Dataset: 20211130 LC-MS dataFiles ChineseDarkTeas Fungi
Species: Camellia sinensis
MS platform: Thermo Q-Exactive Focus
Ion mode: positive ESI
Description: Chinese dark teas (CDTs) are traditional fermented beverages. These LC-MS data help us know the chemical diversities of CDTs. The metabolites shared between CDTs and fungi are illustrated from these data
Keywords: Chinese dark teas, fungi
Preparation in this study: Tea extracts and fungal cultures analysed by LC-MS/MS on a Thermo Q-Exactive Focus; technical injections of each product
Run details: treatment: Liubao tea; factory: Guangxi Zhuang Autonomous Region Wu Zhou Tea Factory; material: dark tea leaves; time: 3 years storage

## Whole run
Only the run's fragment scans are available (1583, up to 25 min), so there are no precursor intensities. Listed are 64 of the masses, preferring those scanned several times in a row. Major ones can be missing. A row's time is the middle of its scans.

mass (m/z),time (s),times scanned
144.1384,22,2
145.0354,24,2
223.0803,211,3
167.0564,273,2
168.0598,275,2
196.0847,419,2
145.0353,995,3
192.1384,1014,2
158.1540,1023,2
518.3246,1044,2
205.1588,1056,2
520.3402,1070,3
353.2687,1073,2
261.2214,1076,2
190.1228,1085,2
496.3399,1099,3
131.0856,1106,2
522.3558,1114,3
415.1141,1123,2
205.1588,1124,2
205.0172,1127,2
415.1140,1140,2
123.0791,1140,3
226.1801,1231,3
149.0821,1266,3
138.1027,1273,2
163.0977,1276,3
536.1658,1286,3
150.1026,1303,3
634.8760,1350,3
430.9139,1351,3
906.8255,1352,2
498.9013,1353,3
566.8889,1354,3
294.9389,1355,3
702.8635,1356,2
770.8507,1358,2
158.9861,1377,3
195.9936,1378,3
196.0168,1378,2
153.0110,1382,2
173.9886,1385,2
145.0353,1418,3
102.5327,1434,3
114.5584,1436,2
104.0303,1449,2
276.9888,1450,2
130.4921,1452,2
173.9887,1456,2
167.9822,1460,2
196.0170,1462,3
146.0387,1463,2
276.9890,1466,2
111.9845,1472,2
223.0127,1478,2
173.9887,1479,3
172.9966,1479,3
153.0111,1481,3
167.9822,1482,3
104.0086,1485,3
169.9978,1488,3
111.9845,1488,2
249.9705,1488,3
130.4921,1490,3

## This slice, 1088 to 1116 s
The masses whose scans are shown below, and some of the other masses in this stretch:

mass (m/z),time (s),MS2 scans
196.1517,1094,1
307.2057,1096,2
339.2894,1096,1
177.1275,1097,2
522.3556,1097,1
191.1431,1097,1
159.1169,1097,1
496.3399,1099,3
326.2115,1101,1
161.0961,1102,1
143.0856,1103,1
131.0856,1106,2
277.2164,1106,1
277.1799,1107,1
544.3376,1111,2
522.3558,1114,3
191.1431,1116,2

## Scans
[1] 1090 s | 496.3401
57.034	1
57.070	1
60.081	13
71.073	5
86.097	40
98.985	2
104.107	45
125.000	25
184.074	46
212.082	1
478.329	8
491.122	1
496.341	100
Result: Level 3: LPC 16:0 | C24H50NO7P | [M+H]+. Branching and the place of the chain on the backbone are not determined.
Peak assignments:
- 496.341 C24H51NO7P+ (precursor)
- 478.329 C24H49NO6P+ (loss of H2O)
- 184.074 C5H15NO4P+
- 125.000 C2H6O4P+
- 104.107 C5H14NO+
- 98.985 H4O4P+
- 86.097 C5H12N+
- 60.081 C3H10N+

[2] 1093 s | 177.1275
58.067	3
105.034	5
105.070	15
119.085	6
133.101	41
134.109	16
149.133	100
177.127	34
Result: Composition C12H17O+; not identified further. Class: Benzene and substituted derivatives.
Peak assignments:
- 177.127 C12H17O+ (precursor)
- 149.133 C11H17+ (loss of CO)
- 134.109 C10H14+•
- 133.101 C10H13+ (loss of C2H4O)
- 119.085 C9H11+ (loss of C3H6O)
- 105.070 C8H9+ (loss of C4H8O)
- 105.034 C7H5O+ (loss of C5H12)

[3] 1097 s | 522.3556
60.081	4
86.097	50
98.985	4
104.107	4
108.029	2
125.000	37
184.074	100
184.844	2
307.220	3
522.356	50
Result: Fragments are those of a lysophosphatidylcholine. Mass fits LPC 18:1, C26H52NO7P, as [M+H]+.
Peak assignments:
- 522.356 C26H53NO7P+ (precursor)
- 184.074 C5H15NO4P+
- 125.000 C2H6O4P+
- 86.097 C5H12N+
- 60.081 C3H10N+

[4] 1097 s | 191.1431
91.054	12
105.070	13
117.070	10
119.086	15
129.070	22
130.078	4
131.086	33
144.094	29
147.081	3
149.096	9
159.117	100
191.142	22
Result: Composition C13H19O+; not identified further. Class: Benzene and substituted derivatives.
Peak assignments:
- 191.142 C13H19O+ (precursor)
- 159.117 C12H15+ (loss of CH4O)
- 149.096 C10H13O+ (loss of C3H6)
- 144.094 C11H12+•
- 131.086 C10H11+ (loss of C3H8O)
- 129.070 C10H9+
- 119.086 C9H11+ (loss of C4H8O)
- 117.070 C9H9+ (loss of C4H10O)
- 105.070 C8H9+ (loss of C5H10O)
- 91.054 C7H7+ (loss of C6H12O)

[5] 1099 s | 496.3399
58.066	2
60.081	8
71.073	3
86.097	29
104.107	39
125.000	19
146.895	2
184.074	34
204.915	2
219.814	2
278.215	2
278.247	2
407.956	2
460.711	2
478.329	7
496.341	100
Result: Level 3: LPC 16:0 | C24H50NO7P | [M+H]+. Branching and the place of the chain on the backbone are not determined.
Peak assignments:
- 496.341 C24H51NO7P+ (precursor)
- 478.329 C24H49NO6P+ (loss of H2O)
- 184.074 C5H15NO4P+
- 125.000 C2H6O4P+
- 104.107 C5H14NO+
- 86.097 C5H12N+
- 60.081 C3H10N+
- 58.066 C3H8N+

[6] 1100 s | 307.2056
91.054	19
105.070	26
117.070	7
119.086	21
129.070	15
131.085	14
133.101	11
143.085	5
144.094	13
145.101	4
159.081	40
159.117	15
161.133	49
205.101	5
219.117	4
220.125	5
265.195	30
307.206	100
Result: Composition C22H27O+; not identified further.
Peak assignments:
- 307.206 C22H27O+ (precursor)
- 265.195 C20H25+ (loss of C2H2O)
- 219.117 C17H15+ (loss of C5H12O)
- 205.101 C16H13+ (loss of C6H14O)
- 161.133 C12H17+ (loss of C10H10O)
- 159.117 C12H15+ (loss of C10H12O)
- 159.081 C11H11O+ (loss of C11H16)
- 145.101 C11H13+ (loss of C11H14O)
- 144.094 C11H12+•
- 143.085 C11H11+ (loss of C11H16O)
- 133.101 C10H13+ (loss of C12H14O)
- 131.085 C10H11+ (loss of C12H16O)
- 129.070 C10H9+ (loss of C12H18O)
- 119.086 C9H11+ (loss of C13H16O)
- 117.070 C9H9+ (loss of C13H18O)
- 105.070 C8H9+
- 91.054 C7H7+

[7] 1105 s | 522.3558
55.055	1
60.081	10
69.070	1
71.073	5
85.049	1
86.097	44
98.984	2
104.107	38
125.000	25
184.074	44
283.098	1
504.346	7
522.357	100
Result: Lipid: LPC 18:1 (C26H52NO7P, [M+H]+).
Peak assignments:
- 522.357 C26H53NO7P+ (precursor)
- 504.346 C26H51NO6P+ (loss of H2O)
- 184.074 C5H15NO4P+
- 125.000 C2H6O4P+
- 104.107 C5H14NO+
- 98.984 H4O4P+
- 86.097 C5H12N+
- 60.081 C3H10N+

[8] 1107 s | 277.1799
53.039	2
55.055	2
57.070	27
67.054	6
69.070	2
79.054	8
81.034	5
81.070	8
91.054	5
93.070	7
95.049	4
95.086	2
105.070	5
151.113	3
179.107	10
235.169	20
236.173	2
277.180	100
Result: Composition C17H25O3+; not identified further.
Peak assignments:
- 277.180 C17H25O3+ (precursor)
- 235.169 C15H23O2+ (loss of C2H2O)
- 179.107 C11H15O2+ (loss of C6H10O)
- 151.113 C10H15O+ (loss of C7H10O2)
- 105.070 C8H9+ (loss of C9H16O3)
- 95.086 C7H11+ (loss of C10H14O3)
- 95.049 C6H7O+ (loss of C11H18O2)
- 93.070 C7H9+ (loss of C10H16O3)
- 91.054 C7H7+ (loss of C10H18O3)
- 81.070 C6H9+ (loss of C11H16O3)
- 81.034 C5H5O+ (loss of C12H20O2)
- 79.054 C6H7+ (loss of C11H18O3)
- 69.070 C5H9+
- 67.054 C5H7+
- 57.070 C4H9+
- 55.055 C4H7+
- 53.039 C4H5+

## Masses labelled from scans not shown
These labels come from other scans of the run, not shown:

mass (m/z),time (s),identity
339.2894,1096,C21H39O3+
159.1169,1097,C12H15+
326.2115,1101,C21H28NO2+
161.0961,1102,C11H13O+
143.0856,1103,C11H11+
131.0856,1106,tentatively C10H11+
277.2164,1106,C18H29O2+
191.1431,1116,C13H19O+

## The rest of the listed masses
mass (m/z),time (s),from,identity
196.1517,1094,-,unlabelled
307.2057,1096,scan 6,C22H27O+
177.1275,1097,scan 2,C12H17O+
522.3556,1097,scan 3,"LPC 18:1, C26H52NO7P [M+H]+"
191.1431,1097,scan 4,C13H19O+
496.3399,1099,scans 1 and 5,"LPC 16:0, C24H50NO7P [M+H]+"
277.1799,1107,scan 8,C17H25O3+
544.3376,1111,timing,probably [M+Na]+ of the molecule that gives 522.3558 (LPC 18:1)
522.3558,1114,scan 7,"LPC 18:1, C26H52NO7P [M+H]+"

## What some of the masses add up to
- At 1114 s, 2 masses probably come from one molecule, LPC 18:1 (C26H52NO7P): 522.3558 [M+H]+ and 544.3376 [M+Na]+.